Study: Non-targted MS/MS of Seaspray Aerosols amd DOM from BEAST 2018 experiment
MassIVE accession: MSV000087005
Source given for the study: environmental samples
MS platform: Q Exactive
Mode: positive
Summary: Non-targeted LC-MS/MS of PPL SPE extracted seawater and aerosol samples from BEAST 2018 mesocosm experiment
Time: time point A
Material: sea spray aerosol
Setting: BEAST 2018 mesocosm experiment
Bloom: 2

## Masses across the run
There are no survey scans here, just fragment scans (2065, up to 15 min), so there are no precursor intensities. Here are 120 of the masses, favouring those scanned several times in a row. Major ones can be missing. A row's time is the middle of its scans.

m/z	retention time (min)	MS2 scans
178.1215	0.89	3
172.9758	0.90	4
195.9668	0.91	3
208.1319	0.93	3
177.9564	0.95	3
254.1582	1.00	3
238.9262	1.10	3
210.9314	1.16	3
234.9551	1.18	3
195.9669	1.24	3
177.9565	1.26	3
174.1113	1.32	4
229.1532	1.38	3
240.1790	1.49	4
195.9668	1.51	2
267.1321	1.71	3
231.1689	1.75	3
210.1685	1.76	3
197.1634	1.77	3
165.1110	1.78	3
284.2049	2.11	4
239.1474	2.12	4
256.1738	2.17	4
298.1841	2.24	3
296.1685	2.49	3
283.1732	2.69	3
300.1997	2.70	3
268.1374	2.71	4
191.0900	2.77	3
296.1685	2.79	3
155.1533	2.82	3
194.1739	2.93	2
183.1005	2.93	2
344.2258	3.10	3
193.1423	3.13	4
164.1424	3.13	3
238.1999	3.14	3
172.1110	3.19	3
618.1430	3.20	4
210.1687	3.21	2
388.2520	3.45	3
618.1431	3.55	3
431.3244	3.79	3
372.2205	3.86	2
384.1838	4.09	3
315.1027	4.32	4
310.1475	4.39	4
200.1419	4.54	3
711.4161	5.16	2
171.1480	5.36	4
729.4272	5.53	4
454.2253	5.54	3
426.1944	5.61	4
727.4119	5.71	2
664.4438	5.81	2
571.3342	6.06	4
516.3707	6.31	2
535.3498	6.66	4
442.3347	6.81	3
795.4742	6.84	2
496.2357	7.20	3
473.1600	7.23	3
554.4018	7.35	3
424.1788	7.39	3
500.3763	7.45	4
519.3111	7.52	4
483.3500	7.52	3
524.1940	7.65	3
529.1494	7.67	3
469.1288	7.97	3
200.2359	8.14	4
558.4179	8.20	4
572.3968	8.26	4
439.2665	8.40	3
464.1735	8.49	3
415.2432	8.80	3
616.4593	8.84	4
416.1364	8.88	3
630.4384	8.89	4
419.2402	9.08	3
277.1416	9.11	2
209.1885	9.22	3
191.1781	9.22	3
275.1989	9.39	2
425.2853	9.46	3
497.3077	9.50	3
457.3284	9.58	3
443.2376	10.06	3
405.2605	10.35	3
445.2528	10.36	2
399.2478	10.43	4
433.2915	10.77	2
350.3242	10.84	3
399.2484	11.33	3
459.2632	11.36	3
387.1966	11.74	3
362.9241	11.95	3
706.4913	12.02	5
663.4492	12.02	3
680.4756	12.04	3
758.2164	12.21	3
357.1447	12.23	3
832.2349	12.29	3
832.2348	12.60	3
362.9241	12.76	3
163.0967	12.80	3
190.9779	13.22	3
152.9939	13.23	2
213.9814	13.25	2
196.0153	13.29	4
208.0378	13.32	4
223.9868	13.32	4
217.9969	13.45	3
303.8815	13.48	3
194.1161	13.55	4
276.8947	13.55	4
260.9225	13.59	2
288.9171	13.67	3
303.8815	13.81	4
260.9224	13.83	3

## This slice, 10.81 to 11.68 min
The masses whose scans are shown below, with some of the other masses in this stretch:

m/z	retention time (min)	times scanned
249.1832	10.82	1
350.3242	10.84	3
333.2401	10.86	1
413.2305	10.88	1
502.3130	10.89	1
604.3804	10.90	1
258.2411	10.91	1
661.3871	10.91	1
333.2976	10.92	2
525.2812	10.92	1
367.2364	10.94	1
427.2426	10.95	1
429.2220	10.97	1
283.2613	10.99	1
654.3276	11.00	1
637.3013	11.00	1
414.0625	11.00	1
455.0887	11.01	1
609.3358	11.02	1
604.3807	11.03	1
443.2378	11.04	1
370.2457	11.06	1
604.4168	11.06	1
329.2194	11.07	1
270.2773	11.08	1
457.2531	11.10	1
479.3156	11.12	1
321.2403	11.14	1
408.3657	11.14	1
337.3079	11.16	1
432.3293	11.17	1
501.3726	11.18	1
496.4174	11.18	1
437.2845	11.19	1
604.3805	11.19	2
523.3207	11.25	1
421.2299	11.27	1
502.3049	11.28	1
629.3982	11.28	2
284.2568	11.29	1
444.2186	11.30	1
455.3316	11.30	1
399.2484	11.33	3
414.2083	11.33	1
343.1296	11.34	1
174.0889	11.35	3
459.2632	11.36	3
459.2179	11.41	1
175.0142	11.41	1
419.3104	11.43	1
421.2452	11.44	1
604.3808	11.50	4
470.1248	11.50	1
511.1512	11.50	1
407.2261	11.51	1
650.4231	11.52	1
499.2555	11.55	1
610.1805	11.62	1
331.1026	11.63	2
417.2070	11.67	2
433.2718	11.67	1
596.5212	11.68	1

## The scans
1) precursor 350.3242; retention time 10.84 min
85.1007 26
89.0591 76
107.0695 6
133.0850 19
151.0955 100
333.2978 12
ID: Tentatively 2-[2-(2-tridecoxyethoxy)ethoxy]ethanol, CCCCCCCCCCCCCOCCOCCOCCO or a related isomer (C19H40O4, [M+NH4]+). Class: Organooxygen compounds.
Peak assignments: 85.1007 C6H13+ | 107.0695 C4H11O3+ | 151.0955 C6H15O4+ | 333.2978 C19H41O4+ (loss of NH3)

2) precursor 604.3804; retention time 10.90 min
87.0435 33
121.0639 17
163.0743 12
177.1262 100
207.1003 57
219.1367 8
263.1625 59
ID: Likely Cc1cc(CCC(=O)OCCOCCOCCOC(=O)CCc2cc(C)c(O)c(C(C)(C)C)c2)cc(C(C)(C)C)c1O (C34H50O8, [M+NH4]+). Class: Benzene and substituted derivatives.
Peak assignments: 87.0435 C4H7O2+ | 121.0639 C8H9O+ | 163.0743 C10H11O2+ | 177.1262 C12H17O+ | 207.1003 C12H15O3+ | 219.1367 C14H19O2+ | 263.1625 C16H23O3+
Possible structures for C34H50O8 [M+NH4]+ (probability): Cc1cc(CCC(=O)OCCOCCOCCOC(=O)CCc2cc(C)c(O)c(C(C)(C)C)c2)cc(C(C)(C)C)c1O: 0.85 | none of these: 0.15

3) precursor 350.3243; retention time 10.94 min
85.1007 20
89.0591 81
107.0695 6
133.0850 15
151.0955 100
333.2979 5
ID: Tentatively 2-[2-(2-tridecoxyethoxy)ethoxy]ethanol, CCCCCCCCCCCCCOCCOCCOCCO or a related isomer (C19H40O4, [M+NH4]+). Class: Organooxygen compounds.
Peak assignments: 85.1007 C6H13+ | 107.0695 C4H11O3+ | 151.0955 C6H15O4+ | 333.2979 C19H41O4+ (loss of NH3)

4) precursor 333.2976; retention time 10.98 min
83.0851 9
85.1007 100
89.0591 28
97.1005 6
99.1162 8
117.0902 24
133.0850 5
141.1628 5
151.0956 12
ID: Comes out with scan 1, and together they fit one molecule, C19H40O4, as [M+NH4]+ there and [M+H]+ here. That would make the ion C19H41O4+.
Peak assignments: 83.0851 C6H11+ | 85.1007 C6H13+ | 97.1005 C7H13+ | 99.1162 C7H15+ | 117.0902 C6H13O2+ | 141.1628 C10H21+ | 151.0956 C6H15O4+
Possible structures for C19H40O4 [M+H]+ (probability): 1-[1-(1-decoxypropan-2-yloxy)propan-2-yloxy]propan-2-ol, CCCCCCCCCCOCC(C)OCC(C)OCC(C)O: 0.26 | 2-[2-(2-tridecoxyethoxy)ethoxy]ethanol, CCCCCCCCCCCCCOCCOCCOCCO: 0.11 | CC(CO)OCC(C)OCC(C)OC(C)(C)C(C)CC(C)(C)C: 0.03 | none of these: 0.60

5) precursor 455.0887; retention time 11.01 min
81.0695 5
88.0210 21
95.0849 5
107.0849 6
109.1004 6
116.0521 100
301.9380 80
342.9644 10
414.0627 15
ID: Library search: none. Ranked ion formulas (unconfirmed): C17H24N2NaO7S2+, score 0.11. Low-mass fragments fit 109.1004 C8H13+, 107.0849 C8H11+, 95.0849 C7H11+.

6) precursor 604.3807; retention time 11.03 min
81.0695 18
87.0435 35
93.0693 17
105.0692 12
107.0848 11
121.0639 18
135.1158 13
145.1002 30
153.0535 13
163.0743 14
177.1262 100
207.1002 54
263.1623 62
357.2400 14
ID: [M+NH4]+ of C34H50O8; probably Cc1cc(CCC(=O)OCCOCCOCCOC(=O)CCc2cc(C)c(O)c(C(C)(C)C)c2)cc(C(C)(C)C)c1O or a near isomer. Class: Benzene and substituted derivatives.
Peak assignments: 81.0695 C6H9+ | 87.0435 C4H7O2+ | 93.0693 C7H9+ | 105.0692 C8H9+ | 107.0848 C8H11+ | 121.0639 C8H9O+ | 135.1158 C10H15+ | 145.1002 C11H13+ | 153.0535 C8H9O3+ | 163.0743 C10H11O2+ | 177.1262 C12H17O+ | 207.1002 C12H15O3+ | 263.1623 C16H23O3+ | 357.2400 C23H33O3+
Possible structures for C34H50O8 [M+NH4]+ (probability): Cc1cc(CCC(=O)OCCOCCOCCOC(=O)CCc2cc(C)c(O)c(C(C)(C)C)c2)cc(C(C)(C)C)c1O: 0.45 | CCCCc1cc(CCC(=O)OCCOCCOCCOC(=O)CCc2cc(C)c(O)c(CCCC)c2)cc(C)c1O: 0.05 | none of these: 0.50

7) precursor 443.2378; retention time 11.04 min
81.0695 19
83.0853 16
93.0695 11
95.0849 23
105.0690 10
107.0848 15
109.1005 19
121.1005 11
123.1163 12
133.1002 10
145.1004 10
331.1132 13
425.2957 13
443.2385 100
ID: Best ion formula, uncertain: C24H36NaO6+.
Peak assignments: 81.0695 C6H9+ | 83.0853 C6H11+ | 93.0695 C7H9+ | 95.0849 C7H11+ | 105.0690 C8H9+ | 107.0848 C8H11+ | 109.1005 C8H13+ | 121.1005 C9H13+ | 123.1163 C9H15+ | 133.1002 C10H13+ | 145.1004 C11H13+ | 331.1132 C16H20NaO6+ | 443.2385 C24H36NaO6+ precursor

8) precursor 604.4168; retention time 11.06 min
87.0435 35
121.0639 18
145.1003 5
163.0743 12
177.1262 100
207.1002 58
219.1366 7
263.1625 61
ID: Likely formula C35H54O7 ([M+NH4]+, ion C35H58NO7+).
Peak assignments: 87.0435 C4H7O2+ | 121.0639 C8H9O+ | 145.1003 C11H13+ | 163.0743 C10H11O2+ | 177.1262 C12H17O+ | 207.1002 C12H15O3+ | 219.1366 C14H19O2+ | 263.1625 C16H23O3+

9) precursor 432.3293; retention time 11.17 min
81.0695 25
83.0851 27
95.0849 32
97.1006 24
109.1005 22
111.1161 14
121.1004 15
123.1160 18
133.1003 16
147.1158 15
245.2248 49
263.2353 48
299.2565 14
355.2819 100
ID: Tentatively methyl 9,10-diacetyloxyoctadecanoate, CCCCCCCCC(OC(C)=O)C(CCCCCCCC(=O)OC)OC(C)=O or a related isomer (C23H42O6, [M+NH4]+). Class: Fatty Acyls.
Peak assignments: 81.0695 C6H9+ | 83.0851 C6H11+ | 95.0849 C7H11+ | 97.1006 C7H13+ | 109.1005 C8H13+ | 111.1161 C8H15+ | 121.1004 C9H13+ | 123.1160 C9H15+ | 133.1003 C10H13+ | 147.1158 C11H15+ | 299.2565 C18H35O3+ | 355.2819 C21H39O4+ (loss of C2H7NO2)
Possible structures for C23H42O6 [M+NH4]+ (probability): methyl 9,10-diacetyloxyoctadecanoate, CCCCCCCCC(OC(C)=O)C(CCCCCCCC(=O)OC)OC(C)=O: 0.37 | methyl 9,13-diacetyloxyoctadecanoate, CCCCCC(CCCC(CCCCCCCC(=O)OC)OC(C)=O)OC(C)=O: 0.04 | none of these: 0.59

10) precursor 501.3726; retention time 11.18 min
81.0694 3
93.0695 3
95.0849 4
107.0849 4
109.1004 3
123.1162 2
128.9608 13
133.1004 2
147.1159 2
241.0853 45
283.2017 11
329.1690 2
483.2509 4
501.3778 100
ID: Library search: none. No formula scored well. Low-mass fragments fit 133.1004 C10H13+, 123.1162 C9H15+, 109.1004 C8H13+, 107.0849 C8H11+, 95.0849 C7H11+, 93.0695 C7H9+, 81.0694 C6H9+.

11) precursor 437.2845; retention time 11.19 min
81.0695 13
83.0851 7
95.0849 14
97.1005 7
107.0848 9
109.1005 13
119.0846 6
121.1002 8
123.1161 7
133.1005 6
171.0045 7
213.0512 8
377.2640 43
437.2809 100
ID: Appears at about the same time as scan 9, and the two masses fit one molecule, C23H42O6, as [M+NH4]+ there and [M+Na]+ here. Going by this scan only: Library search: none. Ranked ion formulas (unconfirmed): C23H42NaO6+, score 0.12. Precursor loses C2H4O2 to 377.2640. Low-mass fragments fit 133.1005 C10H13+, 123.1161 C9H15+, 121.1002 C9H13+, 119.0846 C9H11+, 109.1005 C8H13+, 107.0848 C8H11+, 97.1005 C7H13+, 95.0849 C7H11+, 83.0851 C6H11+, 81.0695 C6H9+.

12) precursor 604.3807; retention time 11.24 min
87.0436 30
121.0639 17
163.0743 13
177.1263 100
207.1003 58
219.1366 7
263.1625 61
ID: Likely Cc1cc(CCC(=O)OCCOCCOCCOC(=O)CCc2cc(C)c(O)c(C(C)(C)C)c2)cc(C(C)(C)C)c1O (C34H50O8, [M+NH4]+). Class: Benzene and substituted derivatives.
Peak assignments: 87.0436 C4H7O2+ | 121.0639 C8H9O+ | 163.0743 C10H11O2+ | 177.1263 C12H17O+ | 207.1003 C12H15O3+ | 219.1366 C14H19O2+ | 263.1625 C16H23O3+
Possible structures for C34H50O8 [M+NH4]+ (probability): Cc1cc(CCC(=O)OCCOCCOCCOC(=O)CCc2cc(C)c(O)c(C(C)(C)C)c2)cc(C(C)(C)C)c1O: 0.85 | none of these: 0.15

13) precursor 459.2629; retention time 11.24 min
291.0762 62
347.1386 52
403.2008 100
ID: Best ion formula, uncertain: C27H40O4P+.
Peak assignments: 291.0762 C15H16O4P+ | 347.1386 C19H24O4P+ | 403.2008 C23H32O4P+ (loss of C4H8)

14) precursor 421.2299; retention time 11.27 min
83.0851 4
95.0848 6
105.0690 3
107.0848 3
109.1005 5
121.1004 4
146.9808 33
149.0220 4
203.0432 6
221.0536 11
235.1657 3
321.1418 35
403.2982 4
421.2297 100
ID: Tentatively Tri(butoxyethyl)phosphate, CCCCOCCOP(=O)(OCCOCCCC)OCCOCCCC (C18H39O7P, [M+Na]+). Class: Organic phosphoric acids and derivatives.
Peak assignments: 83.0851 C6H11+ | 95.0848 C7H11+ | 105.0690 C8H9+ | 107.0848 C8H11+ | 109.1005 C8H13+ | 121.1004 C9H13+ | 146.9808 C2H5NaO4P+ | 203.0432 C6H13NaO4P+ | 221.0536 C6H15NaO5P+ | 321.1418 C12H27NaO6P+ | 421.2297 C18H39NaO7P+ precursor
Possible structures for C18H39O7P [M+Na]+ (probability): Tri(butoxyethyl)phosphate, CCCCOCCOP(=O)(OCCOCCCC)OCCOCCCC: 0.61 | tris(6-hydroxyhexyl) phosphate, O=P(OCCCCCCO)(OCCCCCCO)OCCCCCCO: 0.10 | tris[2-(2-methylpropoxy)ethyl] phosphate, CC(C)COCCOP(=O)(OCCOCC(C)C)OCCOCC(C)C: 0.04 | none of these: 0.25

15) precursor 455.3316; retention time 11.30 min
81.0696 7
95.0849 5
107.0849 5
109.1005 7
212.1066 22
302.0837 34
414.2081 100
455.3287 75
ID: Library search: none. No formula scored well. Low-mass fragments fit 109.1005 C8H13+, 81.0696 C6H9+.

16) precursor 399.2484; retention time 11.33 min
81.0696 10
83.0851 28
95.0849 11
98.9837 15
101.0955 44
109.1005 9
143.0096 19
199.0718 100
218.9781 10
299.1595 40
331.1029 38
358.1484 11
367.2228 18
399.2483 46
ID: Elutes with scan 14, and together they fit one molecule, C18H39O7P, as [M+Na]+ there and [M+H]+ here. Likely Tri(butoxyethyl)phosphate, CCCCOCCOP(=O)(OCCOCCCC)OCCOCCCC (C18H39O7P, [M+H]+). Class: Organic phosphoric acids and derivatives.
Peak assignments: 81.0696 C6H9+ | 83.0851 C6H11+ | 95.0849 C7H11+ | 98.9837 H4O4P+ | 101.0955 C6H13O+ | 109.1005 C8H13+ | 143.0096 C2H8O5P+ | 199.0718 C6H16O5P+ | 299.1595 C12H28O6P+ | 367.2228 C17H36O6P+ (loss of CH4O) | 399.2483 C18H40O7P+ precursor
Possible structures for C18H39O7P [M+H]+ (probability): Tri(butoxyethyl)phosphate, CCCCOCCOP(=O)(OCCOCCCC)OCCOCCCC: 0.71 | tris[2-(2-methylpropoxy)ethyl] phosphate, CC(C)COCCOP(=O)(OCCOCC(C)C)OCCOCC(C)C: 0.05 | tris(2-butan-2-yloxyethyl) phosphate, CCC(C)OCCOP(=O)(OCCOC(C)CC)OCCOC(C)CC: 0.04 | none of these: 0.20

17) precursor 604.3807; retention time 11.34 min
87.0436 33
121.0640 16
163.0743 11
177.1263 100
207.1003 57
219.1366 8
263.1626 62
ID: Likely Cc1cc(CCC(=O)OCCOCCOCCOC(=O)CCc2cc(C)c(O)c(C(C)(C)C)c2)cc(C(C)(C)C)c1O (C34H50O8, [M+NH4]+). Class: Benzene and substituted derivatives.
Peak assignments: 87.0436 C4H7O2+ | 121.0640 C8H9O+ | 163.0743 C10H11O2+ | 177.1263 C12H17O+ | 207.1003 C12H15O3+ | 219.1366 C14H19O2+ | 263.1626 C16H23O3+
Possible structures for C34H50O8 [M+NH4]+ (probability): Cc1cc(CCC(=O)OCCOCCOCCOC(=O)CCc2cc(C)c(O)c(C(C)(C)C)c2)cc(C(C)(C)C)c1O: 0.85 | none of these: 0.15

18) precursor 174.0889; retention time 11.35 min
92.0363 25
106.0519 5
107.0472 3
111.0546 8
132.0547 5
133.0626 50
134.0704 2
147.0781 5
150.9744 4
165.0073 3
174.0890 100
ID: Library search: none. No formula scored well. Precursor loses HCN to 147.0781. Low-mass fragments fit 132.0547 C7H6N3+.

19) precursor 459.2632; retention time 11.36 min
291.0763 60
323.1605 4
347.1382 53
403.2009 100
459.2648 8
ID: Best ion formula, uncertain: C27H40O4P+.
Peak assignments: 291.0763 C15H16O4P+ | 347.1382 C19H24O4P+ | 403.2009 C23H32O4P+ (loss of C4H8) | 459.2648 C27H40O4P+ precursor

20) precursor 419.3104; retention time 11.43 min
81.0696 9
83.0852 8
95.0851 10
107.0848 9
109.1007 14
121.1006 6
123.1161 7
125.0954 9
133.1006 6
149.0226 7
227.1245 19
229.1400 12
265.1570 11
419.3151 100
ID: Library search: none. Ranked ion formulas (unconfirmed): C24H44NaO4+, score 0.15. Low-mass fragments fit 133.1006 C10H13+, 125.0954 C8H13O+, 123.1161 C9H15+, 121.1006 C9H13+, 109.1007 C8H13+, 107.0848 C8H11+, 95.0851 C7H11+, 83.0852 C6H11+, 81.0696 C6H9+.

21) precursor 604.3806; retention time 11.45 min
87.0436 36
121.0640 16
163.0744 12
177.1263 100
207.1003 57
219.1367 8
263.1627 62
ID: Likely Cc1cc(CCC(=O)OCCOCCOCCOC(=O)CCc2cc(C)c(O)c(C(C)(C)C)c2)cc(C(C)(C)C)c1O (C34H50O8, [M+NH4]+). Class: Benzene and substituted derivatives.
Peak assignments: 87.0436 C4H7O2+ | 121.0640 C8H9O+ | 163.0744 C10H11O2+ | 177.1263 C12H17O+ | 207.1003 C12H15O3+ | 219.1367 C14H19O2+ | 263.1627 C16H23O3+
Possible structures for C34H50O8 [M+NH4]+ (probability): Cc1cc(CCC(=O)OCCOCCOCCOC(=O)CCc2cc(C)c(O)c(C(C)(C)C)c2)cc(C(C)(C)C)c1O: 0.85 | none of these: 0.15

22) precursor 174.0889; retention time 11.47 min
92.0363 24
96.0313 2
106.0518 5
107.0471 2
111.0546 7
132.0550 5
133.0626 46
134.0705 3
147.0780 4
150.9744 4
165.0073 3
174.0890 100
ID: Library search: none. No formula scored well. Low-mass fragments fit 134.0705 C7H8N3+, 132.0550 C7H6N3+.

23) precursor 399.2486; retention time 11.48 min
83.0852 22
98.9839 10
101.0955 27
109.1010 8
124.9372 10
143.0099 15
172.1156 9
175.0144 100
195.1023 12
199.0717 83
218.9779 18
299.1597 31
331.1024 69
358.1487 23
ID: This mass peaks at the same time as that of scan 14, and together they fit one molecule, C18H39O7P, as [M+Na]+ there and [M+H]+ here. Likely Tri(butoxyethyl)phosphate, CCCCOCCOP(=O)(OCCOCCCC)OCCOCCCC (C18H39O7P, [M+H]+). Class: Organic phosphoric acids and derivatives.
Peak assignments: 83.0852 C6H11+ | 98.9839 H4O4P+ | 101.0955 C6H13O+ | 109.1010 C8H13+ | 143.0099 C2H8O5P+ | 175.0144 C6H8O4P+ | 199.0717 C6H16O5P+ | 299.1597 C12H28O6P+
Possible structures for C18H39O7P [M+H]+ (probability): Tri(butoxyethyl)phosphate, CCCCOCCOP(=O)(OCCOCCCC)OCCOCCCC: 0.70 | tris[2-(2-methylpropoxy)ethyl] phosphate, CC(C)COCCOP(=O)(OCCOCC(C)C)OCCOCC(C)C: 0.06 | tris[1-(2-methylpropoxy)ethyl] phosphate, CC(C)COC(C)OP(=O)(OC(C)OCC(C)C)OC(C)OCC(C)C: 0.03 | none of these: 0.21

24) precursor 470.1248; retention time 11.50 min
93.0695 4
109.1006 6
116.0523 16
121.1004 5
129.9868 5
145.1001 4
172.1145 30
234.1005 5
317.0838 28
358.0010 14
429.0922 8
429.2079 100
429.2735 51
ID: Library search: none. No formula scored well. Low-mass fragments fit 121.1004 C9H13+, 109.1006 C8H13+.

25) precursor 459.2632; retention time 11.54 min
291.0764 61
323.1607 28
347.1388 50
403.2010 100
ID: Best ion formula, uncertain: C27H40O4P+.
Peak assignments: 291.0764 C15H16O4P+ | 347.1388 C19H24O4P+ | 403.2010 C23H32O4P+ (loss of C4H8)

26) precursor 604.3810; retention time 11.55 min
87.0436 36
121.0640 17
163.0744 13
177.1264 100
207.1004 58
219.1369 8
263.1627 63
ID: Likely Cc1cc(CCC(=O)OCCOCCOCCOC(=O)CCc2cc(C)c(O)c(C(C)(C)C)c2)cc(C(C)(C)C)c1O (C34H50O8, [M+NH4]+). Class: Benzene and substituted derivatives.
Peak assignments: 87.0436 C4H7O2+ | 121.0640 C8H9O+ | 163.0744 C10H11O2+ | 177.1264 C12H17O+ | 207.1004 C12H15O3+ | 219.1369 C14H19O2+ | 263.1627 C16H23O3+
Possible structures for C34H50O8 [M+NH4]+ (probability): Cc1cc(CCC(=O)OCCOCCOCCOC(=O)CCc2cc(C)c(O)c(C(C)(C)C)c2)cc(C(C)(C)C)c1O: 0.85 | none of these: 0.15

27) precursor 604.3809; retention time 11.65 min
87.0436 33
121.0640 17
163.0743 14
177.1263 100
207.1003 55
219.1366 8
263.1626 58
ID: Likely Cc1cc(CCC(=O)OCCOCCOCCOC(=O)CCc2cc(C)c(O)c(C(C)(C)C)c2)cc(C(C)(C)C)c1O (C34H50O8, [M+NH4]+). Class: Benzene and substituted derivatives.
Peak assignments: 87.0436 C4H7O2+ | 121.0640 C8H9O+ | 163.0743 C10H11O2+ | 177.1263 C12H17O+ | 207.1003 C12H15O3+ | 219.1366 C14H19O2+ | 263.1626 C16H23O3+
Possible structures for C34H50O8 [M+NH4]+ (probability): Cc1cc(CCC(=O)OCCOCCOCCOC(=O)CCc2cc(C)c(O)c(C(C)(C)C)c2)cc(C(C)(C)C)c1O: 0.85 | none of these: 0.15

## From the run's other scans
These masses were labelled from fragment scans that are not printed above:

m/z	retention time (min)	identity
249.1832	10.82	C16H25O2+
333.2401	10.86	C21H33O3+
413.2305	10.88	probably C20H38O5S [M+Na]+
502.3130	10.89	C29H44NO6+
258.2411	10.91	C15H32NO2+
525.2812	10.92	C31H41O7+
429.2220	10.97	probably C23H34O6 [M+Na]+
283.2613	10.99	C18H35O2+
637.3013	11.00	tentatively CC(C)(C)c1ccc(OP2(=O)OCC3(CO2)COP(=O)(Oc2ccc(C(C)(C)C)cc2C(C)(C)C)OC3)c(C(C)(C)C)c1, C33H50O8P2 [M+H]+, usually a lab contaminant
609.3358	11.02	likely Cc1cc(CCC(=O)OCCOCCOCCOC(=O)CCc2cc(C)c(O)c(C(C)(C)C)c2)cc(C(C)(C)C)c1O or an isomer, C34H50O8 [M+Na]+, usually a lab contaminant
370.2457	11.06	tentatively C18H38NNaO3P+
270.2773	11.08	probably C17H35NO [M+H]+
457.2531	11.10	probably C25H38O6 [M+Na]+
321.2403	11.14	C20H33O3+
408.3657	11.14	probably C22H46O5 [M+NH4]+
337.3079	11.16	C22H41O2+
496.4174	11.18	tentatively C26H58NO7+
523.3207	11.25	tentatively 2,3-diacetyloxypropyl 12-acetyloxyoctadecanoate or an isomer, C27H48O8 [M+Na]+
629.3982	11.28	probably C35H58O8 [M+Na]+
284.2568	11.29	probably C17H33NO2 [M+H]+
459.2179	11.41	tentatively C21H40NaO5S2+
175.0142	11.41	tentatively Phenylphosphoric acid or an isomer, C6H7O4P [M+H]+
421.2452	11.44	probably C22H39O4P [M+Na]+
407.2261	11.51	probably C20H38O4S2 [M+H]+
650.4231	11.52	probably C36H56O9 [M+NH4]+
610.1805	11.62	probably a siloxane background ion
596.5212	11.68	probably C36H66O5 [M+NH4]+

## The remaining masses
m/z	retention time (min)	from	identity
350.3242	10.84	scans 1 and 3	tentatively 2-[2-(2-tridecoxyethoxy)ethoxy]ethanol or an isomer, C19H40O4 [M+NH4]+, usually a lab contaminant
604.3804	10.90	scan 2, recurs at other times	likely Cc1cc(CCC(=O)OCCOCCOCCOC(=O)CCc2cc(C)c(O)c(C(C)(C)C)c2)cc(C(C)(C)C)c1O, C34H50O8 [M+NH4]+, usually a lab contaminant (perhaps background, or a peak's tail)
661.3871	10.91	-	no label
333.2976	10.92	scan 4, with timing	probably [M+H]+ of the molecule that gives 350.3242 (tentatively 2-[2-(2-tridecoxyethoxy)ethoxy]ethanol or an isomer), usually a lab contaminant
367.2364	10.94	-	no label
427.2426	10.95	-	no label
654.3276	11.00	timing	probably [M+NH4]+ of the molecule that gives 637.3013 (C33H50O8P2), usually a lab contaminant
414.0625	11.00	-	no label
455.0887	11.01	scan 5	no label
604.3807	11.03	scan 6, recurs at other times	likely Cc1cc(CCC(=O)OCCOCCOCCOC(=O)CCc2cc(C)c(O)c(C(C)(C)C)c2)cc(C(C)(C)C)c1O or an isomer, C34H50O8 [M+NH4]+, usually a lab contaminant (perhaps background, or a peak's tail)
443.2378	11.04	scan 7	tentatively C24H36NaO6+
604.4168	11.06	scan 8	probably C35H54O7 [M+NH4]+
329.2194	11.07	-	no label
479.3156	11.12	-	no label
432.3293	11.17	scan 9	tentatively methyl 9,10-diacetyloxyoctadecanoate or an isomer, C23H42O6 [M+NH4]+
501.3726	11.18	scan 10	no label
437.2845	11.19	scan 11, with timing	probably [M+Na]+ of the molecule that gives 432.3293 (tentatively methyl 9,10-diacetyloxyoctadecanoate or an isomer)
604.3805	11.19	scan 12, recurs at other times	likely Cc1cc(CCC(=O)OCCOCCOCCOC(=O)CCc2cc(C)c(O)c(C(C)(C)C)c2)cc(C(C)(C)C)c1O, C34H50O8 [M+NH4]+, usually a lab contaminant (perhaps background, or a peak's tail)
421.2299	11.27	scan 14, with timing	probably [M+Na]+ of the molecule that gives 399.2484 (likely Tri(butoxyethyl)phosphate), usually a lab contaminant
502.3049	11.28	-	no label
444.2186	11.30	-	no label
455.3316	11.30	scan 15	no label
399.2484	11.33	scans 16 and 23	likely Tri(butoxyethyl)phosphate, C18H39O7P [M+H]+, usually a lab contaminant
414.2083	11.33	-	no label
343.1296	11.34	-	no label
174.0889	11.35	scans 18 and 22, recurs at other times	no label (perhaps background, or a peak's tail)
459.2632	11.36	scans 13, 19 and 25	tentatively C27H40O4P+
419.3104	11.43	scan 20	no label
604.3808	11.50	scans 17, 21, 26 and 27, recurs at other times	likely Cc1cc(CCC(=O)OCCOCCOCCOC(=O)CCc2cc(C)c(O)c(C(C)(C)C)c2)cc(C(C)(C)C)c1O, C34H50O8 [M+NH4]+, usually a lab contaminant (perhaps background, or a peak's tail)
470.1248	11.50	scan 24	no label
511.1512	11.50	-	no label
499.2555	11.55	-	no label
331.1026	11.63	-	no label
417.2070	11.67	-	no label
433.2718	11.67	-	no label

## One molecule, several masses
- At 10.84 min, 2 masses probably come from one molecule, tentatively 2-[2-(2-tridecoxyethoxy)ethoxy]ethanol or an isomer (C19H40O4), usually a lab contaminant: 350.3242 [M+NH4]+ and 333.2976 [M+H]+.
- At 11.00 min, 2 masses probably come from one molecule, tentatively CC(C)(C)c1ccc(OP2(=O)OCC3(CO2)COP(=O)(Oc2ccc(C(C)(C)C)cc2C(C)(C)C)OC3)c(C(C)(C)C)c1 (C33H50O8P2), usually a lab contaminant: 637.3013 [M+H]+ and 654.3276 [M+NH4]+.
- At 11.17 min, 2 masses probably come from one molecule, tentatively methyl 9,10-diacetyloxyoctadecanoate or an isomer (C23H42O6): 432.3293 [M+NH4]+ and 437.2845 [M+Na]+.
- At 11.33 min, 2 masses probably come from one molecule, likely Tri(butoxyethyl)phosphate (C18H39O7P), usually a lab contaminant: 399.2484 [M+H]+ and 421.2299 [M+Na]+.